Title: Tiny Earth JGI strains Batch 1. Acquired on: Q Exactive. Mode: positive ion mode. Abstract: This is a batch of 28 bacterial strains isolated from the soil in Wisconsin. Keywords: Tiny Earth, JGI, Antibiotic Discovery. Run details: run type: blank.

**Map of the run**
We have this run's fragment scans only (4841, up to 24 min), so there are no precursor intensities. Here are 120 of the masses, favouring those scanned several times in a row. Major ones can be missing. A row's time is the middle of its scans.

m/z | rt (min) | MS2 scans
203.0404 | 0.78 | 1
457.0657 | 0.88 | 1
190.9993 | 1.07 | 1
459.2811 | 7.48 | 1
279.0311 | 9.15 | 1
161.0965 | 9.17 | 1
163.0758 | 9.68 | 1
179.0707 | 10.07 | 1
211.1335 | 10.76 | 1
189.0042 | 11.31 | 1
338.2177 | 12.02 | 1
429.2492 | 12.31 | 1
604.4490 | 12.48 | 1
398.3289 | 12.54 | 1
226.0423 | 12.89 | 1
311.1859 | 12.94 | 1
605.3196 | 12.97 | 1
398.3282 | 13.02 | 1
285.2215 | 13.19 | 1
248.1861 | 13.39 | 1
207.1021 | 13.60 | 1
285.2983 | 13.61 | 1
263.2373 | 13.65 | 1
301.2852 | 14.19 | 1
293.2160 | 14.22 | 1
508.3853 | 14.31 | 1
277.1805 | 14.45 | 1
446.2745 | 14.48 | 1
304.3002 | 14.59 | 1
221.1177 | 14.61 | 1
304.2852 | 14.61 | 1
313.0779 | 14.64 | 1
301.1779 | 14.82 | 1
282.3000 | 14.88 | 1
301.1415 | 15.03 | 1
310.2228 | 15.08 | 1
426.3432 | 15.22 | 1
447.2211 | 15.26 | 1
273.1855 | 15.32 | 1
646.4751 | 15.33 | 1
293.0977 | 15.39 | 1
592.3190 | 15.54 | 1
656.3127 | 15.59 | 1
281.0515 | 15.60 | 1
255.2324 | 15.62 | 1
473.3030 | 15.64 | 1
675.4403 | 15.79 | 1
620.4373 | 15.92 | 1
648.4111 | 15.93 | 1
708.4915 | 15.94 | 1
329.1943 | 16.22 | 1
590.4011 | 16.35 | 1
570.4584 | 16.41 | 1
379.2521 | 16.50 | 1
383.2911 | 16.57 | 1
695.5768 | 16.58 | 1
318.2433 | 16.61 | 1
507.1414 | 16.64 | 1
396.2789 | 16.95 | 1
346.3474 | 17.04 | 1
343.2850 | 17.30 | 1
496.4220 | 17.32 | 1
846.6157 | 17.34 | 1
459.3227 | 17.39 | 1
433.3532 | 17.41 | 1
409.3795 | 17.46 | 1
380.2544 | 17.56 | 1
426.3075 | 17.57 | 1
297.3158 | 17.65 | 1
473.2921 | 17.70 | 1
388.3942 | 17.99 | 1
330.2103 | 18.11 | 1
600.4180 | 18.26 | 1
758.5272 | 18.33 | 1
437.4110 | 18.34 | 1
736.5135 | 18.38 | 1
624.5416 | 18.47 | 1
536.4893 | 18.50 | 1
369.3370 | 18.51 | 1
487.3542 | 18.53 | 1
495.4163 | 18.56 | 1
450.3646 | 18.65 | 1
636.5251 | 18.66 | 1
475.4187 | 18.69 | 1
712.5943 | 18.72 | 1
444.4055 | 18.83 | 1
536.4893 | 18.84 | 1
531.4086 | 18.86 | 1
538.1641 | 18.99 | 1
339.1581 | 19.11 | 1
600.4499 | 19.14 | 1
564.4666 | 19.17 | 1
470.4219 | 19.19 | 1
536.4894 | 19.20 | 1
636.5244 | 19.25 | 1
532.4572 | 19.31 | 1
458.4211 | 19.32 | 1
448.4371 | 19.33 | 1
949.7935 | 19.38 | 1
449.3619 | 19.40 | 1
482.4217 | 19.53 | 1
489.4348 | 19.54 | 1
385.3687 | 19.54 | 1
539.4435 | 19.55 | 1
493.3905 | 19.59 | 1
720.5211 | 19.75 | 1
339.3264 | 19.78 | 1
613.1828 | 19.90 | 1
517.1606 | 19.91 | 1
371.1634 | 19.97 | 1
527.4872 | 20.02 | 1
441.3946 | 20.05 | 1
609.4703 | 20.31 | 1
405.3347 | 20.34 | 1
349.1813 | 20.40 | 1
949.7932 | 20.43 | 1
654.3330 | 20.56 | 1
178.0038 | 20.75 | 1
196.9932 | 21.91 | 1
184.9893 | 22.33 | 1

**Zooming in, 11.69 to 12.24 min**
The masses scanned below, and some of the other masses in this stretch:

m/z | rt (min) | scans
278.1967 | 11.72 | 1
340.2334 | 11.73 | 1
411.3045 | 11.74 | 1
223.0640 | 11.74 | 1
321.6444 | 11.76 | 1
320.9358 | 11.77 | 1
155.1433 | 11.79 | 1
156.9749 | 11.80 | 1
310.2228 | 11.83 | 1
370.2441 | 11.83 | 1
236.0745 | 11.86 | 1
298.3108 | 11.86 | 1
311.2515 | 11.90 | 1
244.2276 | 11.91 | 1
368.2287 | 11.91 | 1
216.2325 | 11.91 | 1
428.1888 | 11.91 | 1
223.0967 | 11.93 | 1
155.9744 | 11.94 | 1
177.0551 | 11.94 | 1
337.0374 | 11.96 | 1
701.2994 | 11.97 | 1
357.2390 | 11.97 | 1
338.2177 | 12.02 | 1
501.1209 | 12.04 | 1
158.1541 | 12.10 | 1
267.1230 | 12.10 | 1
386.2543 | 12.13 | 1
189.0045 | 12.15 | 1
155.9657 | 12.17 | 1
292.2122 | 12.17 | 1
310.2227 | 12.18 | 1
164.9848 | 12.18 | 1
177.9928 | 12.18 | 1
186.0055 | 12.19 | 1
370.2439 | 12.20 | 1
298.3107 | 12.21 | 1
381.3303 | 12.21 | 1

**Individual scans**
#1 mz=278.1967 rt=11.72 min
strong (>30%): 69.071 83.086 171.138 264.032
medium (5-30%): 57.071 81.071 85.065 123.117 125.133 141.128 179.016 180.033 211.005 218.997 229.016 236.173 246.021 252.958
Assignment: Ion C13H28NO5+, likely [M+NH4]+ of C13H24O5; structure open.
Fragment ions: 57.071 C4H9+; 69.071 C5H9+; 81.071 C6H9+; 83.086 C6H11+; 85.065 C5H9O+; 123.117 C9H15+; 125.133 C9H17+; 141.128 C9H17O+; 171.138 C10H19O2+

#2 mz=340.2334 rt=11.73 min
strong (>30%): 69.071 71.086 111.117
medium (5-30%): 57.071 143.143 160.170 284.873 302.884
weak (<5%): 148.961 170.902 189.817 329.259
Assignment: Best ion formula, uncertain: C15H34NO7+.
Fragment ions: 57.071 C4H9+; 69.071 C5H9+; 71.086 C5H11+; 111.117 C8H15+; 143.143 C9H19O+; 160.170 C9H22NO+

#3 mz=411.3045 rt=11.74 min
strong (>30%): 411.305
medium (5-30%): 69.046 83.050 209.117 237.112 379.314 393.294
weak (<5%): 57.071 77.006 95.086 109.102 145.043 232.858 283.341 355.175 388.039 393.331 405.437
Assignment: Mass differences fit H2O to 393.294. Small ions: 109.102 C8H13+, 95.086 C7H11+, 83.050 C5H7O+, 69.046 C3H5N2+, 57.071 C4H9+.

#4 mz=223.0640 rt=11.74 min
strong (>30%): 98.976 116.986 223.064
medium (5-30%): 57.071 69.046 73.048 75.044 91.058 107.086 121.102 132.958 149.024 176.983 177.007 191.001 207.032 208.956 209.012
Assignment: Small ions: 107.086 C8H11+, 75.044 C3H7O2+, 69.046 C3H5N2+.

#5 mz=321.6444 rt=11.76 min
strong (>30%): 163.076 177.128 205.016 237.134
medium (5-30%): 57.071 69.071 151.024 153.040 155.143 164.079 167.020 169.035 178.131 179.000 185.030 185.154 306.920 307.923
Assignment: Small ions: 69.071 C5H9+, 57.071 C4H9+.

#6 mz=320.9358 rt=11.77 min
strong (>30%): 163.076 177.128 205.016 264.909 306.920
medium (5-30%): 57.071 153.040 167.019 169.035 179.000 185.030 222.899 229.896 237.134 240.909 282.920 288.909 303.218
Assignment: Mass differences fit CH4O to 288.909. Small ions: 57.071 C4H9+.

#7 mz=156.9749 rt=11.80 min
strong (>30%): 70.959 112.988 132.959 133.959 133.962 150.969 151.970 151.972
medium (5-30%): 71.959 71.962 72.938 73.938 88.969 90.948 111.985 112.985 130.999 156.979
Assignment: Likely inorganic or metal-containing ion.

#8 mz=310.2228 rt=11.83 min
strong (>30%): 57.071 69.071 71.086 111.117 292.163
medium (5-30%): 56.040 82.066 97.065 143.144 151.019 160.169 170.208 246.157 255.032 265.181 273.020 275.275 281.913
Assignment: Best ion formula, uncertain: C14H32NO6+. Another ion of the same compound would help confirm this.
Fragment ions: 57.071 C4H9+; 69.071 C5H9+; 71.086 C5H11+; 82.066 C5H8N+; 97.065 C6H9O+; 111.117 C8H15+; 143.144 C9H19O+; 160.169 C9H22NO+

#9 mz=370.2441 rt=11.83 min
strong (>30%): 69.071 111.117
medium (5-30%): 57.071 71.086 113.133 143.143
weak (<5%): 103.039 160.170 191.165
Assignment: Best ion formula, uncertain: C16H36NO8+.
Fragment ions: 57.071 C4H9+; 69.071 C5H9+; 71.086 C5H11+; 111.117 C8H15+; 113.133 C8H17+; 143.143 C9H19O+; 160.170 C9H22NO+; 191.165 C10H23O3+

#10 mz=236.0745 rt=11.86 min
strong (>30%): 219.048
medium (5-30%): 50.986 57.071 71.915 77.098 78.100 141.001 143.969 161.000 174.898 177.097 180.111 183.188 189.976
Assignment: Ion formula C12H14NO2S+; adduct and structure open.

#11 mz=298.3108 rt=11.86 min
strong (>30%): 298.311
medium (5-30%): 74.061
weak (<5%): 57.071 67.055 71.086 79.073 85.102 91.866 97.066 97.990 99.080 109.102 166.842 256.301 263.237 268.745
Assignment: Ion C19H40NO+, likely [M+H]+ of C19H39NO; structure open.
Ranked candidates for C19H39NO [M+H]+: 0.18 N-hexadecyl-N-methylacetamide, CCCCCCCCCCCCCCCCN(C)C(C)=O; 0.82 none of these
Fragment ions: 57.071 C4H9+; 67.055 C5H7+; 71.086 C5H11+; 74.061 C3H8NO+; 85.102 C6H13+; 97.066 C6H9O+; 99.080 C6H11O+; 109.102 C8H13+; 256.301 C17H38N+ loss of C2H2O; 298.311 C19H40NO+ (precursor)

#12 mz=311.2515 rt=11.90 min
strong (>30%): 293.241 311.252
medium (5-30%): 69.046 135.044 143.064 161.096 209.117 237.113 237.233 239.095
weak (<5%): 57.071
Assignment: Mass differences fit H2O to 293.241. Small ions: 69.046 C3H5N2+.

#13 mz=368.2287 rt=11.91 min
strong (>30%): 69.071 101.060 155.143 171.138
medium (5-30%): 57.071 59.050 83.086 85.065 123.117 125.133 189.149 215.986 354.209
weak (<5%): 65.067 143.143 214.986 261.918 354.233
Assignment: Ion C16H34NO8+, likely [M+NH4]+ of C16H30O8; structure open.
Fragment ions: 57.071 C4H9+; 59.050 C3H7O+; 69.071 C5H9+; 83.086 C6H11+; 85.065 C5H9O+; 101.060 C5H9O2+; 123.117 C9H15+; 125.133 C9H17+; 143.143 C9H19O+; 155.143 C10H19O+; 171.138 C10H19O2+; 189.149 C10H21O3+

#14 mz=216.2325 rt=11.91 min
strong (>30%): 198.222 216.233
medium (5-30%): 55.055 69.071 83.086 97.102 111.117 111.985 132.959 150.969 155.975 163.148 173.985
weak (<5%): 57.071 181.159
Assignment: A weak lead: SPB 13:0;O, C13H29NO, [M+H]+.
Fragment ions: 55.055 C4H7+; 69.071 C5H9+; 83.086 C6H11+; 97.102 C7H13+; 111.117 C8H15+; 198.222 C13H28N+ loss of H2O; 216.233 C13H30NO+ (precursor)

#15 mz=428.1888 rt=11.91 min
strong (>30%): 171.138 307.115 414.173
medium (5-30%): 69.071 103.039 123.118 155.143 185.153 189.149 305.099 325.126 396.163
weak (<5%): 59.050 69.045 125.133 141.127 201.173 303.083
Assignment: Mass differences fit CH4O to 396.163. Small ions: 123.118 C9H15+, 103.039 C4H7O3+, 69.071 C5H9+.

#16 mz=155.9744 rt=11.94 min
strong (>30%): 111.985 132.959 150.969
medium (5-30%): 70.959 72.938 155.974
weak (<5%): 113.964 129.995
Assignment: Likely inorganic or metal-containing ion.

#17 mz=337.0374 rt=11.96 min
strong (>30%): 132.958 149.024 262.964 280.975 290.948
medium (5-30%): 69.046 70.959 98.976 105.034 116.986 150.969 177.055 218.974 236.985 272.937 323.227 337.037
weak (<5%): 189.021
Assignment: Likely inorganic or metal-containing ion.

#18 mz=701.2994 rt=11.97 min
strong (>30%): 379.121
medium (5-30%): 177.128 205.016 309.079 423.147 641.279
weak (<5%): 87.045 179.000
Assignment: Mass differences fit C2H4O2 to 641.279. Candidate ion formulas, none certain: C36H44F3N4O5S+, score 0.42.

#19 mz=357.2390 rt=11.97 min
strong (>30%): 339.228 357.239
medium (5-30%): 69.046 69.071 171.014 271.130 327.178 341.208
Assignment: Best formula C18H32N2O5 as [M+H]+; not identified further.
Fragment ions: 69.046 C3H5N2+; 69.071 C5H9+; 271.130 C12H19N2O5+ loss of C6H14; 339.228 C18H31N2O4+ loss of H2O; 341.208 C17H29N2O5+ loss of CH4; 357.239 C18H33N2O5+ (precursor)

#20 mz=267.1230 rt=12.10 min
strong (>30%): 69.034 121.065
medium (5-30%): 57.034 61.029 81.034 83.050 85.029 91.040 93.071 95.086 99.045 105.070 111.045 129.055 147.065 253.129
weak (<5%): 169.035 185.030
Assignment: Ion formula C14H19O5+; adduct and structure open.
Ranked candidates for C14H20O6 [M+H-H2O]+: 0.06 Cc1ccc(C2OC(CO)C(O)C(C(O)CO)O2)cc1; 0.06 Cc1ccc(C2OCC(O)C(C(O)C(O)CO)O2)cc1; 0.88 none of these
Fragment ions: 57.034 C3H5O+; 61.029 C2H5O2+; 69.034 C4H5O+; 81.034 C5H5O+; 83.050 C5H7O+; 85.029 C4H5O2+; 91.040 C3H7O3+; 93.071 C7H9+; 95.086 C7H11+; 99.045 C5H7O2+; 105.070 C8H9+; 111.045 C6H7O2+; 121.065 C8H9O+; 129.055 C6H9O3+; 147.065 C6H11O4+

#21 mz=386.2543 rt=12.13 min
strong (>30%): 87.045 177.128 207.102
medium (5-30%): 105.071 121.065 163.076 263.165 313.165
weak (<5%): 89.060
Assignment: Ion C20H36NO6+, likely [M+NH4]+ of C20H32O6; structure open.
Ranked candidates for C20H32O6 [M+NH4]+: 0.63 Cc1cc(CCC(=O)OCCOCCOCCO)cc(C(C)(C)C)c1O; 0.37 none of these
Fragment ions: 87.045 C4H7O2+; 89.060 C4H9O2+; 105.071 C8H9+; 121.065 C8H9O+; 163.076 C10H11O2+; 177.128 C12H17O+; 207.102 C12H15O3+; 313.165 C16H25O6+ loss of C4H11N

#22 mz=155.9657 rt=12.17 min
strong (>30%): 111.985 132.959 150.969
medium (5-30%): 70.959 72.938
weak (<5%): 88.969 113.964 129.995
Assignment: Likely inorganic or metal-containing ion.

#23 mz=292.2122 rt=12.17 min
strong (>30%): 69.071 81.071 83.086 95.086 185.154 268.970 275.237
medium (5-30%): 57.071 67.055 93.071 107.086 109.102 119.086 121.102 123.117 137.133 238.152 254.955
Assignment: Ion C14H30NO5+, likely [M+NH4]+ of C14H26O5; structure open.
Fragment ions: 57.071 C4H9+; 67.055 C5H7+; 69.071 C5H9+; 81.071 C6H9+; 83.086 C6H11+; 93.071 C7H9+; 95.086 C7H11+; 107.086 C8H11+; 109.102 C8H13+; 119.086 C9H11+; 121.102 C9H13+; 123.117 C9H15+; 137.133 C10H17+; 185.154 C11H21O2+

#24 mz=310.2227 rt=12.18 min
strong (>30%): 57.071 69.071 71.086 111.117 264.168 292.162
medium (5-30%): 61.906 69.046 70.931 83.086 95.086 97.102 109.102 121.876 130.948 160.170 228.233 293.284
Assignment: Best ion formula, uncertain: C14H32NO6+. Another ion of the same compound would help confirm this.
Fragment ions: 57.071 C4H9+; 69.071 C5H9+; 71.086 C5H11+; 83.086 C6H11+; 95.086 C7H11+; 97.102 C7H13+; 109.102 C8H13+; 111.117 C8H15+; 160.170 C9H22NO+

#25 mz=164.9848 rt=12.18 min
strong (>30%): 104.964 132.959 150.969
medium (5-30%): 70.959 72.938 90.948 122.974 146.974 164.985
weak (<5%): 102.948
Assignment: Likely inorganic or metal-containing ion.

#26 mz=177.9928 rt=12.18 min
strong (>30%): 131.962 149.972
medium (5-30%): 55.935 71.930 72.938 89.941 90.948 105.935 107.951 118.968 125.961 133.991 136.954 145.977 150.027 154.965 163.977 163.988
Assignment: Likely inorganic or metal-containing ion.

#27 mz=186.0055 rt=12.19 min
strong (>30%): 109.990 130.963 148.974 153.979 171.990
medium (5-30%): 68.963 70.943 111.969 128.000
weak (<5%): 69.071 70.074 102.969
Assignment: Likely inorganic or metal-containing ion.

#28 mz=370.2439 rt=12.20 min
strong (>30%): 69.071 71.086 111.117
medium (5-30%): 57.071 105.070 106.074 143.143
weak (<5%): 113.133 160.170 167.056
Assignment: Best ion formula, uncertain: C16H36NO8+.
Fragment ions: 57.071 C4H9+; 69.071 C5H9+; 71.086 C5H11+; 105.070 C8H9+; 111.117 C8H15+; 113.133 C8H17+; 143.143 C9H19O+; 160.170 C9H22NO+; 167.056 C5H11O6+

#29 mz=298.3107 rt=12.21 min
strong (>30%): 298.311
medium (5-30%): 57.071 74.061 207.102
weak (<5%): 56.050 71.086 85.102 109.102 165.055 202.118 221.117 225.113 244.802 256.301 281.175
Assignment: Ion C19H40NO+, likely [M+H]+ of C19H39NO; structure open.
Fragment ions: 56.050 C3H6N+; 57.071 C4H9+; 71.086 C5H11+; 74.061 C3H8NO+; 85.102 C6H13+; 109.102 C8H13+; 256.301 C17H38N+ loss of C2H2O; 298.311 C19H40NO+ (precursor)

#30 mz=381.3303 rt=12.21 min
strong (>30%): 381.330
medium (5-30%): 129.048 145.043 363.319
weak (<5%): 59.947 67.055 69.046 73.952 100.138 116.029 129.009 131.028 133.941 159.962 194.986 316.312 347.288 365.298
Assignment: Mass differences fit H2O to 363.319. Small ions: 69.046 C3H5N2+.

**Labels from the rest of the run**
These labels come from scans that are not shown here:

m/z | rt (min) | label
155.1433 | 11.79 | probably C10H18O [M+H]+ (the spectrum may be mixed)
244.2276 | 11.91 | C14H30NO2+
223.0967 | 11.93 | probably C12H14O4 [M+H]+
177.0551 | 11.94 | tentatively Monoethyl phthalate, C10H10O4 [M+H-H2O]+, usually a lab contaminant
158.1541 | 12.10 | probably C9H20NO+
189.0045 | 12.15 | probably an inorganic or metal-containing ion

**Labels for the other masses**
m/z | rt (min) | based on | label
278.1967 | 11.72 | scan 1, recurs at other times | probably C13H24O5 [M+NH4]+ (perhaps background, or a peak's tail)
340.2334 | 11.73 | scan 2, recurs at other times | tentatively C15H34NO7+ (perhaps background, or a peak's tail)
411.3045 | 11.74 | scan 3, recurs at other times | no label (perhaps background, or a peak's tail)
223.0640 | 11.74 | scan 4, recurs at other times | no label (perhaps background, or a peak's tail)
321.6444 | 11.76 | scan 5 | no label
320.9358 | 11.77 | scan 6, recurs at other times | no label (perhaps background, or a peak's tail)
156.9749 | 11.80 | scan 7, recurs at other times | probably an inorganic or metal-containing ion (perhaps background, or a peak's tail)
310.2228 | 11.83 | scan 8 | tentatively C14H32NO6+
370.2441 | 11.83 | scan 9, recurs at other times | tentatively C16H36NO8+ (perhaps background, or a peak's tail)
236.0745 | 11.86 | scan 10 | probably C12H14NO2S+
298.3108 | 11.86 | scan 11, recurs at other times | probably C19H39NO [M+H]+ (perhaps background, or a peak's tail)
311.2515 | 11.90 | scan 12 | no label
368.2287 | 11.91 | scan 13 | probably C16H30O8 [M+NH4]+
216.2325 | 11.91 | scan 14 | tentatively SPB 13:0;O, C13H29NO [M+H]+
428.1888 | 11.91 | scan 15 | no label
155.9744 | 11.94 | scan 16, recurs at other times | probably an inorganic or metal-containing ion (perhaps background, or a peak's tail)
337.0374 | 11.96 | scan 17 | probably an inorganic or metal-containing ion
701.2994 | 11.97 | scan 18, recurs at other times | no label (perhaps background, or a peak's tail)
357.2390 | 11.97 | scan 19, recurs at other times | probably C18H32N2O5 [M+H]+ (perhaps background, or a peak's tail)
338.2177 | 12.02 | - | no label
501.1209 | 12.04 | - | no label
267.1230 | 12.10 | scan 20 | C14H19O5+
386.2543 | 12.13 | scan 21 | probably C20H32O6 [M+NH4]+
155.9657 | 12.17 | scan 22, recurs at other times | probably an inorganic or metal-containing ion (perhaps background, or a peak's tail)
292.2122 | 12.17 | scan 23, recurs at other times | probably C14H26O5 [M+NH4]+ (perhaps background, or a peak's tail)
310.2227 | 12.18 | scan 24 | tentatively C14H32NO6+
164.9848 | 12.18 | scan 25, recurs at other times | probably an inorganic or metal-containing ion (perhaps background, or a peak's tail)
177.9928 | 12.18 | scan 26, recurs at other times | probably an inorganic or metal-containing ion (perhaps background, or a peak's tail)
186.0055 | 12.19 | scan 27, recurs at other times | probably an inorganic or metal-containing ion (perhaps background, or a peak's tail)
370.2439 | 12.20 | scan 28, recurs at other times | tentatively C16H36NO8+ (perhaps background, or a peak's tail)
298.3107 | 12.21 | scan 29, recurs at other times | probably C19H39NO [M+H]+ (perhaps background, or a peak's tail)
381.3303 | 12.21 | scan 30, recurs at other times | no label (perhaps background, or a peak's tail)